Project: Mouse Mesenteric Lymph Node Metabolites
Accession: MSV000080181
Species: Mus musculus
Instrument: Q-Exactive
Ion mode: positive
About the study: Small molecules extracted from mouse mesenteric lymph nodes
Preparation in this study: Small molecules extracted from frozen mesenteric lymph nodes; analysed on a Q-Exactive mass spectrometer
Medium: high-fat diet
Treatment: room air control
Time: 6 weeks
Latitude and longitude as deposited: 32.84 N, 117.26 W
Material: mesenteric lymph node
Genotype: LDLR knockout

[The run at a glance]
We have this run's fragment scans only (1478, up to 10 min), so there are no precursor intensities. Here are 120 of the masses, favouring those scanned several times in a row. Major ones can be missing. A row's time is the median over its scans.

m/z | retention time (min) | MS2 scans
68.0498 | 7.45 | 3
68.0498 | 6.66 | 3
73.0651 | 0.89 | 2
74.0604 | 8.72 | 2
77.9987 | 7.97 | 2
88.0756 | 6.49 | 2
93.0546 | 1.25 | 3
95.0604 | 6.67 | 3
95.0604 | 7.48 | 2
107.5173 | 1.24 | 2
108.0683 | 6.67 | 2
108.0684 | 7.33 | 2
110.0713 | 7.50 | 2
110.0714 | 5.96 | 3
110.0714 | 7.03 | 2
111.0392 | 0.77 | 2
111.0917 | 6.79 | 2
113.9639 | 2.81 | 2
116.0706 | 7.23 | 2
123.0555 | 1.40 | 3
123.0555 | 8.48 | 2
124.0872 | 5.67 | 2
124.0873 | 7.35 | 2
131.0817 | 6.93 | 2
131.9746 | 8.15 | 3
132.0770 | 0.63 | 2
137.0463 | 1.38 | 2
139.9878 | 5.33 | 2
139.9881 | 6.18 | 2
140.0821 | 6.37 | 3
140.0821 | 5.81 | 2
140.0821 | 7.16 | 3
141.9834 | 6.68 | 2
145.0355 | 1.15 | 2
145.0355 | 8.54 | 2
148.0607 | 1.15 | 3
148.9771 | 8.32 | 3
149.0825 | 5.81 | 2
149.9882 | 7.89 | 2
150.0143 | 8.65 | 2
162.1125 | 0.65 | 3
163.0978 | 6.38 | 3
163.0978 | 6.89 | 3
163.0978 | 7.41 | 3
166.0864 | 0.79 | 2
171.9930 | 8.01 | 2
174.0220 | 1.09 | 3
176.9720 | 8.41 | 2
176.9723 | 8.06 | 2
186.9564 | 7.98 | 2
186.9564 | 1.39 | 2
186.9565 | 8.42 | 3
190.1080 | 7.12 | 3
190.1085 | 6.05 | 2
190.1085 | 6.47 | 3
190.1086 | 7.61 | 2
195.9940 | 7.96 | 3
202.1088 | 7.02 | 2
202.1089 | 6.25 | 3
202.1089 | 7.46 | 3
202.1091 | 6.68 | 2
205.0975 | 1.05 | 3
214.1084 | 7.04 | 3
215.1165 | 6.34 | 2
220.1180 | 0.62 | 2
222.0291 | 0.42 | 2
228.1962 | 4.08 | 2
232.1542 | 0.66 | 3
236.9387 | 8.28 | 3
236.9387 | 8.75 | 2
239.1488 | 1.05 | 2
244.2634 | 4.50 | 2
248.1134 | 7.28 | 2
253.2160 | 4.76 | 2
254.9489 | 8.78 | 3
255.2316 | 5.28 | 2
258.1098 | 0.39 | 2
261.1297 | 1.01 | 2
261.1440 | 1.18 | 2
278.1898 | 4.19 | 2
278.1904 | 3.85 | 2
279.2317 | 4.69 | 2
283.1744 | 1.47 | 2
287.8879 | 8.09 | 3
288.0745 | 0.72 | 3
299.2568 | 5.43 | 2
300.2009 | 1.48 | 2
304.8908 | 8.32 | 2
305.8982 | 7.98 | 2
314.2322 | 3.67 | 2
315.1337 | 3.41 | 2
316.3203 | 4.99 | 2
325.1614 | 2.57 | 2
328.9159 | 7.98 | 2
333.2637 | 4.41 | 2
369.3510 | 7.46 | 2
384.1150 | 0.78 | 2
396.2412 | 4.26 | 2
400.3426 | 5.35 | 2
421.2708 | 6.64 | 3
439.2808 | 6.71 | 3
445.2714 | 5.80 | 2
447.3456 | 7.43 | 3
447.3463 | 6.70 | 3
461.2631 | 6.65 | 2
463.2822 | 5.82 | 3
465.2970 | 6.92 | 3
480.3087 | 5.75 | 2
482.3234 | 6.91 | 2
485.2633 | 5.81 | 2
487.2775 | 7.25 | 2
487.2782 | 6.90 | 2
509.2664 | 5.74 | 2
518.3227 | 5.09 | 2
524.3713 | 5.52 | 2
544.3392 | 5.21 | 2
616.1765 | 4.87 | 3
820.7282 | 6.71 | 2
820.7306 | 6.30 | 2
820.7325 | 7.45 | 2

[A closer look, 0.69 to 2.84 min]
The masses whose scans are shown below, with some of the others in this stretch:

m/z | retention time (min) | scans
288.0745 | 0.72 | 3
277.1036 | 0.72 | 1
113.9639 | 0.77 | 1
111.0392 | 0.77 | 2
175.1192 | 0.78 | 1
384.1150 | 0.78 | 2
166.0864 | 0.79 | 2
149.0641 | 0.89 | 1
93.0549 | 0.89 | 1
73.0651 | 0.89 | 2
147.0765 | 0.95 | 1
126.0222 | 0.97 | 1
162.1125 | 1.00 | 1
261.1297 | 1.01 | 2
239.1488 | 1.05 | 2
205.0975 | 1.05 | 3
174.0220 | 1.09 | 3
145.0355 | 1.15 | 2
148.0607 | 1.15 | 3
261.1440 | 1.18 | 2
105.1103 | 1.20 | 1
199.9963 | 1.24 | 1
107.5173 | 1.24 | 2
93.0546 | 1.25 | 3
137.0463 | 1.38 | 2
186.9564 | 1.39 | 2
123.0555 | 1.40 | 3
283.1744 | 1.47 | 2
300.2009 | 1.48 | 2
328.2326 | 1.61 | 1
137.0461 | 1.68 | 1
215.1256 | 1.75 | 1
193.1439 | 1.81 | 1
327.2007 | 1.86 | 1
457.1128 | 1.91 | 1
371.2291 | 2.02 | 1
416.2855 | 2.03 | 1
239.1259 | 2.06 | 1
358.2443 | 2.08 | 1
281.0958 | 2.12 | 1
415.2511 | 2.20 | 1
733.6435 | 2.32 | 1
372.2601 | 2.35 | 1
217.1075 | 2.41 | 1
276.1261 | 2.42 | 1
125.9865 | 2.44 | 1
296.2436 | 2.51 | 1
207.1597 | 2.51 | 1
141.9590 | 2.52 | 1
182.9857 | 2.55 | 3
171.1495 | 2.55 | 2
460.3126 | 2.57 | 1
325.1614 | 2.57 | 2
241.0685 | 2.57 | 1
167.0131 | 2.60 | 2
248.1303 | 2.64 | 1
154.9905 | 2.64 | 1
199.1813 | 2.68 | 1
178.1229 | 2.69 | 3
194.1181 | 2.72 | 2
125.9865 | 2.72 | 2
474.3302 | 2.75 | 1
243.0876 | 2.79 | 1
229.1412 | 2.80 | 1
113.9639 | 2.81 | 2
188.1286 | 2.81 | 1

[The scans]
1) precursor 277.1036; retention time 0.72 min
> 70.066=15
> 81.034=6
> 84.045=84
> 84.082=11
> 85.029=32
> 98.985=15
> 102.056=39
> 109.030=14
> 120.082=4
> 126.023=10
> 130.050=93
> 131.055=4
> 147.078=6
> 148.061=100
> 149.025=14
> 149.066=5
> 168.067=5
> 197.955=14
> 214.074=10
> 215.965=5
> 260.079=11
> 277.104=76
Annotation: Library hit: .gamma.-Glutamyl-L-glutamic Acid; C10H16N2O7; [M+H]+; NC(CCC(=O)NC(CCC(=O)O)C(=O)O)C(=O)O.
Peak formulas, by exact mass: 70.066 C4H8N+; 84.045 C4H6NO+; 84.082 C5H10N+; 85.029 C4H5O2+; 130.050 C5H8NO3+ (piece *C(=O)CCC(N)C(=O)O); 148.061 C5H10NO4+ (piece *NC(CCC(=O)O)C(=O)O); 277.104 C10H17N2O7+ (precursor)

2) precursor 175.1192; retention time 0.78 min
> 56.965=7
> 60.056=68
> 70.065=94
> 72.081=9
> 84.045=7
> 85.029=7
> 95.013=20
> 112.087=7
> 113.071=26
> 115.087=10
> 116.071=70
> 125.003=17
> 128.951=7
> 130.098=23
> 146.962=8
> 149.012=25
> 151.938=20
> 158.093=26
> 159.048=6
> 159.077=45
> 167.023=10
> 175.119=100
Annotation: Level 3: C6H14N4O2 | [M+H]+ | Arginine or isomer | N=C(N)NCCCC(N)C(=O)O. Class: Organic acids and derivatives > Carboxylic acids and derivatives.
Peak formulas, by exact mass: 70.065 C4H8N+; 72.081 C4H10N+; 112.087 C5H10N3+ loss of CH5NO2; 113.071 C5H9N2O+ loss of CH6N2O; 115.087 C5H11N2O+ loss of CH4N2O; 116.071 C5H10NO2+ loss of CH5N3; 130.098 C5H12N3O+ loss of CH3NO; 158.093 C6H12N3O2+ loss of NH3; 175.119 C6H15N4O2+ (precursor)

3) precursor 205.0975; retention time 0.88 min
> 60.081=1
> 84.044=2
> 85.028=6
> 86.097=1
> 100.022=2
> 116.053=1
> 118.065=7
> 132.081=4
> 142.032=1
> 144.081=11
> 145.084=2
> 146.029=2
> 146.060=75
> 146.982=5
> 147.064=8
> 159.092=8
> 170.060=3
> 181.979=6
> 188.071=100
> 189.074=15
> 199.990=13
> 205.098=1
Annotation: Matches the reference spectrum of Tryptophan. Formula C11H12N2O2, ion [M+H]+, structure NC(Cc1c[nH]c2ccccc12)C(=O)O. The spectrum does not separate it from O=C(O)CNCc1c[nH]c2ccccc12. (Indoles and derivatives).
Peak formulas, by exact mass: 118.065 C8H8N+ loss of C3H5NO2; 132.081 C9H10N+ loss of C2H3NO2; 144.081 C10H10N+ loss of CH3NO2; 146.060 C9H8NO+ loss of C2H5NO; 159.092 C10H11N2+ loss of CH2O2; 170.060 C11H8NO+ loss of H2O + NH3; 188.071 C11H10NO2+ loss of NH3; 205.098 C11H13N2O2+ (precursor)

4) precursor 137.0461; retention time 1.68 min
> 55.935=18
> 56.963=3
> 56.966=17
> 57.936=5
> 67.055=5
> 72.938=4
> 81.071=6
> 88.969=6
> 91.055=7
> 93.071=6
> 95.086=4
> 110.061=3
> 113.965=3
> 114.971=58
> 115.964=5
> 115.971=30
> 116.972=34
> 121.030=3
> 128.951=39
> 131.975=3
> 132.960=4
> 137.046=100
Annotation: Best ion formula, uncertain: C5H5N4O+. Some main peaks are unassigned, so the spectrum may be mixed.

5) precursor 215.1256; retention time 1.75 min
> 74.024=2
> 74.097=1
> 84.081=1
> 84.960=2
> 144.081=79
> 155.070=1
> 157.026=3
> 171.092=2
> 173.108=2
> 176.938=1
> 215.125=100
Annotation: Best ion formula, uncertain: C9H20NaO4+. This ion alone may not settle the call.

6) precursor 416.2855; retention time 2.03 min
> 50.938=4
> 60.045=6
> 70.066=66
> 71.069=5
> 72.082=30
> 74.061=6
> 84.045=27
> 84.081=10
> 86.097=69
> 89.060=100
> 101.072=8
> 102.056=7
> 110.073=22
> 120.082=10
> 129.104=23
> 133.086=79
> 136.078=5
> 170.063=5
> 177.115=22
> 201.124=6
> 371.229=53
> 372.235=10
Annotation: Best ion formula, uncertain: C18H42NO9+. Likely class: Organooxygen compounds. This scan alone may not settle the call.
Peak formulas, by exact mass: 89.060 C4H9O2+; 133.086 C6H13O3+; 177.115 C11H15NO+•; 371.229 C16H35O9+ loss of C2H7N

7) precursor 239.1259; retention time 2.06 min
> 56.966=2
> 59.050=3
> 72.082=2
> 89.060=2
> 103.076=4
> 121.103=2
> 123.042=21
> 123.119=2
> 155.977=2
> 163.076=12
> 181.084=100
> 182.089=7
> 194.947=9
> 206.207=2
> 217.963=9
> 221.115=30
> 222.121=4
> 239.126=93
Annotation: C11H20NaO4+; most likely C11H20O4 as [M+Na]+. No structure assigned. This scan alone may not settle the call.
Peak formulas, by exact mass: 123.042 C5H8NaO2+; 181.084 C8H14NaO3+ loss of C3H6O; 221.115 C11H18NaO3+ loss of H2O; 239.126 C11H20NaO4+ (precursor)

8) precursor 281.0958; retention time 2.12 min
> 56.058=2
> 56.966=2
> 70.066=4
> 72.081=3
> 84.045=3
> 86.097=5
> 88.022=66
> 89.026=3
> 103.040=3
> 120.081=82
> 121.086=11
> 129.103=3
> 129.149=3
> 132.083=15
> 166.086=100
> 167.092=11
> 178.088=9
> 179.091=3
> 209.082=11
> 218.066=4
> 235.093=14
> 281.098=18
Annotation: Tentatively 3-phenyl-2-(1,3-thiazolidine-4-carbonylamino)propanoic acid, O=C(O)C(Cc1ccccc1)NC(=O)C1CSCN1 or a related isomer (C13H16N2O3S, [M+H]+). Likely class: Carboxylic acids and derivatives.
Peak formulas, by exact mass: 86.097 C5H12N+; 88.022 C3H6NS+; 120.081 C8H10N+; 166.086 C9H12NO2+; 281.098 C13H17N2O3S+ (precursor)

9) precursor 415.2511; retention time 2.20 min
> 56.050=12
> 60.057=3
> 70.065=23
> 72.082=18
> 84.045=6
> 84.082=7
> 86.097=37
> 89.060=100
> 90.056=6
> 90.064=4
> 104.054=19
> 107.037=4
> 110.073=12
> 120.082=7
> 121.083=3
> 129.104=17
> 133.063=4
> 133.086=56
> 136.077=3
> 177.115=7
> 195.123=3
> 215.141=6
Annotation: By mass alone: 90.056 C3H8NO2+, 89.060 C4H9O2+, 86.097 C5H12N+, 84.082 C5H10N+, 84.045 C4H6NO+, 72.082 C4H10N+, 70.065 C4H8N+, 56.050 C3H6N+.

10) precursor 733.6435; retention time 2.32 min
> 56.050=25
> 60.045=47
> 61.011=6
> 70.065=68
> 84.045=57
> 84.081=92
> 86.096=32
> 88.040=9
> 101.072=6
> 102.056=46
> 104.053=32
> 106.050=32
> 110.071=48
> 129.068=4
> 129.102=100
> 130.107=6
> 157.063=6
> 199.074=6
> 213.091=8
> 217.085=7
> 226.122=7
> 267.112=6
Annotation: By mass alone: 106.050 C3H8NO3+, 101.072 C4H9N2O+, 88.040 C3H6NO2+, 86.096 C5H12N+, 84.081 C5H10N+, 84.045 C4H6NO+, 70.065 C4H8N+, 60.045 C2H6NO+, 56.050 C3H6N+.

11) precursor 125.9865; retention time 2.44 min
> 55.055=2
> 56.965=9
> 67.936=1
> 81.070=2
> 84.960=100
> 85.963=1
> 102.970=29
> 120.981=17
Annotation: Likely calcium adduct ion: CaC3H4NO2+.

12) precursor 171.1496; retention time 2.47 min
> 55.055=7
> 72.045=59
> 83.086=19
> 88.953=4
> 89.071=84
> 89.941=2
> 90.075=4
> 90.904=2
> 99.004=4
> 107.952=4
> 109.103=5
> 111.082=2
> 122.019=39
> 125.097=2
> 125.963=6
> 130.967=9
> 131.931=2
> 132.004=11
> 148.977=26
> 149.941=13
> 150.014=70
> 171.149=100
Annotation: Ion formula C9H19N2O+; adduct and structure open. This scan alone may not settle the call.

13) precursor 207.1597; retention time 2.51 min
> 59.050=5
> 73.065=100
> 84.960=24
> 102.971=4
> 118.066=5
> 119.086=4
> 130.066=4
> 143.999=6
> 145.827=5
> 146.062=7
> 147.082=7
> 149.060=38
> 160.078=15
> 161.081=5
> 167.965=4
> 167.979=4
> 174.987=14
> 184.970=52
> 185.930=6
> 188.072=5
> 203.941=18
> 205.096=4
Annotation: Best ion formula, uncertain: C10H23O4+. The call may need more than this one scan. Some main peaks are unassigned, so the spectrum may be mixed.

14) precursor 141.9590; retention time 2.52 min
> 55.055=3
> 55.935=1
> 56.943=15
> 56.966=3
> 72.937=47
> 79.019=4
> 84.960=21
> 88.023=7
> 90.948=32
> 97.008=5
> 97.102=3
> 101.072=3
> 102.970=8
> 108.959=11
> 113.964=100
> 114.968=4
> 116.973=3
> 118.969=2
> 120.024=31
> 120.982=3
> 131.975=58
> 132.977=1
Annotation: Reads as inorganic or metal-containing ion.

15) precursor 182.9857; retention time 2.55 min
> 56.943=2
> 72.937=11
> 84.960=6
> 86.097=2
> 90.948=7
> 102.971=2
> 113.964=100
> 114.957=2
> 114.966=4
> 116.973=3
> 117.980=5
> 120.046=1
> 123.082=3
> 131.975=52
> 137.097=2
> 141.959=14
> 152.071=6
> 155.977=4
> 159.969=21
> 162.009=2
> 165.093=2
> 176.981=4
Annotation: Reads as inorganic or metal-containing ion.

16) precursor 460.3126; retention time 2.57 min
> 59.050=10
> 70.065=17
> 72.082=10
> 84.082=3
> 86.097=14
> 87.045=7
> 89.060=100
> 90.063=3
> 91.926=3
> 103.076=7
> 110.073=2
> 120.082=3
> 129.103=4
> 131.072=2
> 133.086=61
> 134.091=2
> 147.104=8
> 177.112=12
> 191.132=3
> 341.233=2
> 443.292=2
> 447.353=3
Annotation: C20H46NO10+; most likely C20H42O10 as [M+NH4]+. No structure assigned.
Peak formulas, by exact mass: 59.050 C3H7O+; 87.045 C4H7O2+; 89.060 C4H9O2+; 103.076 C5H11O2+; 133.086 C6H13O3+; 177.112 C8H17O4+

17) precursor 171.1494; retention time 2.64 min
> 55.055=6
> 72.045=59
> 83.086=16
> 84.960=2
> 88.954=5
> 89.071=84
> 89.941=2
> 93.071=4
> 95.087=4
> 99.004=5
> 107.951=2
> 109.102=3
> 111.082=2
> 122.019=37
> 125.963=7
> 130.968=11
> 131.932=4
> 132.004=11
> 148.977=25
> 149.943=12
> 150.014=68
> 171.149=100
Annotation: Ion formula C9H19N2O+; adduct and structure open. This scan alone may not settle the call.

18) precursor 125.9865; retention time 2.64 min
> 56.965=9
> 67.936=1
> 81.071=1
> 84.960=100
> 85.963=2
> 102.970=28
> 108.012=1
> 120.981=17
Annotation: Likely calcium adduct ion: CaC3H4NO2+.

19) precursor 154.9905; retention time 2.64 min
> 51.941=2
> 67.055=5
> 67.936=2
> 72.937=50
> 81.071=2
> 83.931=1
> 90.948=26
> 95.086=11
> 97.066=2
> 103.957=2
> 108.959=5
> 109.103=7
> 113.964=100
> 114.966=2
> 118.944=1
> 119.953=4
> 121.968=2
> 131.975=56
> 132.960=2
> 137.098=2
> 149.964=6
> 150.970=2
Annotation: Reads as inorganic or metal-containing ion.

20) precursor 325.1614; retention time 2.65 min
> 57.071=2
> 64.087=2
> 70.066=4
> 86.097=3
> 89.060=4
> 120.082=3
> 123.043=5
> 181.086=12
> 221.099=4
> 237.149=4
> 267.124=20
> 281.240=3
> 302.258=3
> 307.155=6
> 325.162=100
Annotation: By mass alone: 120.082 C8H10N+, 89.060 C4H9O2+, 86.097 C5H12N+, 70.066 C4H8N+, 57.071 C4H9+.

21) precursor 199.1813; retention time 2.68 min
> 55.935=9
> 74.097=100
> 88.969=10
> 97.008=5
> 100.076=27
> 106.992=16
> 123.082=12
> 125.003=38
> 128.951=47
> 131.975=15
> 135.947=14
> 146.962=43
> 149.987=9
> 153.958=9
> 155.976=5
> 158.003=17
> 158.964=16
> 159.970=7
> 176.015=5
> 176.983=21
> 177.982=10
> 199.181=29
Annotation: C11H23N2O+; most likely C11H22N2O as [M+H]+. No structure assigned. Some main peaks are unassigned, so the spectrum may be mixed.

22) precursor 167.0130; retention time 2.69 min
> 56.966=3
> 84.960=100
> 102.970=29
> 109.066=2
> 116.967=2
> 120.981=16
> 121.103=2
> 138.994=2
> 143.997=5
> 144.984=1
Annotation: Reads as inorganic or metal-containing ion.

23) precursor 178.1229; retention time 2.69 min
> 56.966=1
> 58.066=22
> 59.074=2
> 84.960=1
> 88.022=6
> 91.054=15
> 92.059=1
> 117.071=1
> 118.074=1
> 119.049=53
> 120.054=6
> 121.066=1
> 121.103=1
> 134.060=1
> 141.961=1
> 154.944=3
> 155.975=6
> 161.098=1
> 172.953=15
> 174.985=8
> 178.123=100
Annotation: Ion formula C11H16NO+; adduct and structure open. This scan alone may not settle the call.
Peak formulas, by exact mass: 58.066 C3H8N+; 91.054 C7H7+ loss of C4H9NO; 119.049 C8H7O+ loss of C3H9N; 178.123 C11H16NO+ (precursor)
Ranked candidates for C11H16NO [M]+: (2-formylphenyl)methyl-trimethylazanium, C[N+](C)(C)Cc1ccccc1C=O, p=0.25; (3-formylphenyl)methyl-trimethylazanium, C[N+](C)(C)Cc1cccc(C=O)c1, p=0.20; trimethyl(phenacyl)azanium, C[N+](C)(C)CC(=O)c1ccccc1, p=0.09; not listed, p=0.46

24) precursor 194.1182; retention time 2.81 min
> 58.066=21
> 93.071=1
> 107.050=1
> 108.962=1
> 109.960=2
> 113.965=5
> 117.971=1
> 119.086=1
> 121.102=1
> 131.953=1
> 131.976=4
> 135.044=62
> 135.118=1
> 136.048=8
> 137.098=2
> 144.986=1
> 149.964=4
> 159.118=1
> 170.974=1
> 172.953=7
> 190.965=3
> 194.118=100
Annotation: C11H16NO2+; most likely C11H15NO2 as [M+H]+. No structure assigned. This scan alone may not settle the call.
Peak formulas, by exact mass: 58.066 C3H8N+; 135.044 C8H7O2+ loss of C3H9N; 194.118 C11H16NO2+ (precursor)
Ranked candidates for C11H15NO2 [M+H]+: CNC(C)Cc1cccc(C(=O)O)c1 (in silico), p=0.05; 1,3-Benzodioxolylbutanamine, CCC(N)Cc1ccc2c(c1)OCO2, p=0.04; Butyl 4-aminobenzoate, CCCCOC(=O)c1ccc(N)cc1, p=0.03; not listed, p=0.88

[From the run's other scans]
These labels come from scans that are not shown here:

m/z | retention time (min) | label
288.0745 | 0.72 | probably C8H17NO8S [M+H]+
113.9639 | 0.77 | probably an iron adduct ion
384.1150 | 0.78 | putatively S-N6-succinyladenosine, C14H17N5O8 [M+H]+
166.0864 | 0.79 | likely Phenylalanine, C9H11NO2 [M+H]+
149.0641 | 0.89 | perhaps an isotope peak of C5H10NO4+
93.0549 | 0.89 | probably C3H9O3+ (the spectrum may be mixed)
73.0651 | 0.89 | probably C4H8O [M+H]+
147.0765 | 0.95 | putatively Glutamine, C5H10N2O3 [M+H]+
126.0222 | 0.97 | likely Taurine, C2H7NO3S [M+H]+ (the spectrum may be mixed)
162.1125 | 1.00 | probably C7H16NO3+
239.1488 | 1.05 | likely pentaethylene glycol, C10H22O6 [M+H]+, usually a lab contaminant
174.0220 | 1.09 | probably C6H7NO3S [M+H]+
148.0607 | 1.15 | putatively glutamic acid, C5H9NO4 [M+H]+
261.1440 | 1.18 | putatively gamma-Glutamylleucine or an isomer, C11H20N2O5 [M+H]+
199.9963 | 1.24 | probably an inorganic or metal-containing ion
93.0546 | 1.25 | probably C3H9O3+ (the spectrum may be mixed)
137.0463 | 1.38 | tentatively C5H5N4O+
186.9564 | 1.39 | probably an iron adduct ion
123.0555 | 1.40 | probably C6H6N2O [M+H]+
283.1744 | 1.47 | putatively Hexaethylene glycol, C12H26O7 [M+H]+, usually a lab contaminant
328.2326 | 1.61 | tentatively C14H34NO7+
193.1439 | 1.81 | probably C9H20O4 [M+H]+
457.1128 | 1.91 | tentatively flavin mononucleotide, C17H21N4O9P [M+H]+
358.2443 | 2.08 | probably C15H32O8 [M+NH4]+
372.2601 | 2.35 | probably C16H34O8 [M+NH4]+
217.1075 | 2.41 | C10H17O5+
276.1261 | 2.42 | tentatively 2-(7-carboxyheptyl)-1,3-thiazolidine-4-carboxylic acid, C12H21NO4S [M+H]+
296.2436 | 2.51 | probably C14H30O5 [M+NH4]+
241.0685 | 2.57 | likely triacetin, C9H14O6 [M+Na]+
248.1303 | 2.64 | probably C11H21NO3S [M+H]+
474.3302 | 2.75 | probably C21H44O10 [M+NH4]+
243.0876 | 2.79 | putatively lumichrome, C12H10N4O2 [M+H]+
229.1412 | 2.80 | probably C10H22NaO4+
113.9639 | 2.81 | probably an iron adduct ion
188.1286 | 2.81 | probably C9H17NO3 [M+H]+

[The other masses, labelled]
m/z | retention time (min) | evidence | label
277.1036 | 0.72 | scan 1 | putatively .gamma.-Glutamyl-L-glutamic Acid, C10H16N2O7 [M+H]+
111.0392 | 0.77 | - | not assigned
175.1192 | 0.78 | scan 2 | tentatively Arginine or an isomer, C6H14N4O2 [M+H]+
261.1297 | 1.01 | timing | probably [M+Na]+ of the molecule that gives 239.1488 (likely pentaethylene glycol), usually a lab contaminant
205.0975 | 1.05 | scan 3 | putatively Tryptophan or an isomer, C11H12N2O2 [M+H]+
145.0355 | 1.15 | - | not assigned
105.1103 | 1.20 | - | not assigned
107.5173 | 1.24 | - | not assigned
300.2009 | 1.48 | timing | probably [M+NH4]+ of the molecule that gives 283.1744 (putatively Hexaethylene glycol), usually a lab contaminant
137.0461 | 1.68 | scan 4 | tentatively C5H5N4O+ (the spectrum may be mixed)
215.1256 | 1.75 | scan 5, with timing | probably [M+Na]+ of the molecule that gives 193.1439 (C9H20O4)
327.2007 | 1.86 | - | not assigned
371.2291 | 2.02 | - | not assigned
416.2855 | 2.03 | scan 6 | tentatively C18H42NO9+
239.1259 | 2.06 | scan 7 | probably C11H20O4 [M+Na]+
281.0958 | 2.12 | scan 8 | tentatively 3-phenyl-2-(1,3-thiazolidine-4-carbonylamino)propanoic acid or an isomer, C13H16N2O3S [M+H]+
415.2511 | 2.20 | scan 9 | not assigned
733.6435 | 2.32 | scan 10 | not assigned
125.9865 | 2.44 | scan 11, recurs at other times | probably a calcium adduct ion (perhaps background, or a peak's tail)
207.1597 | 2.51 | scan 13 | tentatively C10H23O4+ (the spectrum may be mixed)
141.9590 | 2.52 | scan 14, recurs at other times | probably an inorganic or metal-containing ion (perhaps background, or a peak's tail)
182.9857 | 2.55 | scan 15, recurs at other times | probably an inorganic or metal-containing ion (perhaps background, or a peak's tail)
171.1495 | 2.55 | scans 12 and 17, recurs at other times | probably C9H19N2O+ (perhaps background, or a peak's tail)
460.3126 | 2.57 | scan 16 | probably C20H42O10 [M+NH4]+
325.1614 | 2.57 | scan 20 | not assigned
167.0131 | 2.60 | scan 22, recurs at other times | probably an inorganic or metal-containing ion (perhaps background, or a peak's tail)
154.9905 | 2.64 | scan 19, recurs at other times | probably an inorganic or metal-containing ion (perhaps background, or a peak's tail)
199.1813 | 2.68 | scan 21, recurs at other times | probably C11H22N2O [M+H]+ (the spectrum may be mixed) (perhaps background, or a peak's tail)
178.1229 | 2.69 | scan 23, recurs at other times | probably C11H16NO+ (perhaps background, or a peak's tail)
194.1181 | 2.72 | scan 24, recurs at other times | probably C11H15NO2 [M+H]+ (perhaps background, or a peak's tail)
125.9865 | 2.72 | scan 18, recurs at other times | probably a calcium adduct ion (perhaps background, or a peak's tail)

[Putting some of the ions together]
- At 1.05 min, 2 masses probably come from one molecule, likely pentaethylene glycol (C10H22O6), usually a lab contaminant: 239.1488 [M+H]+ and 261.1297 [M+Na]+.
- At 1.47 min, 2 masses probably come from one molecule, putatively Hexaethylene glycol (C12H26O7), usually a lab contaminant: 283.1744 [M+H]+ and 300.2009 [M+NH4]+.
- At 1.81 min, 2 masses probably come from one molecule, C9H20O4: 193.1439 [M+H]+ and 215.1256 [M+Na]+.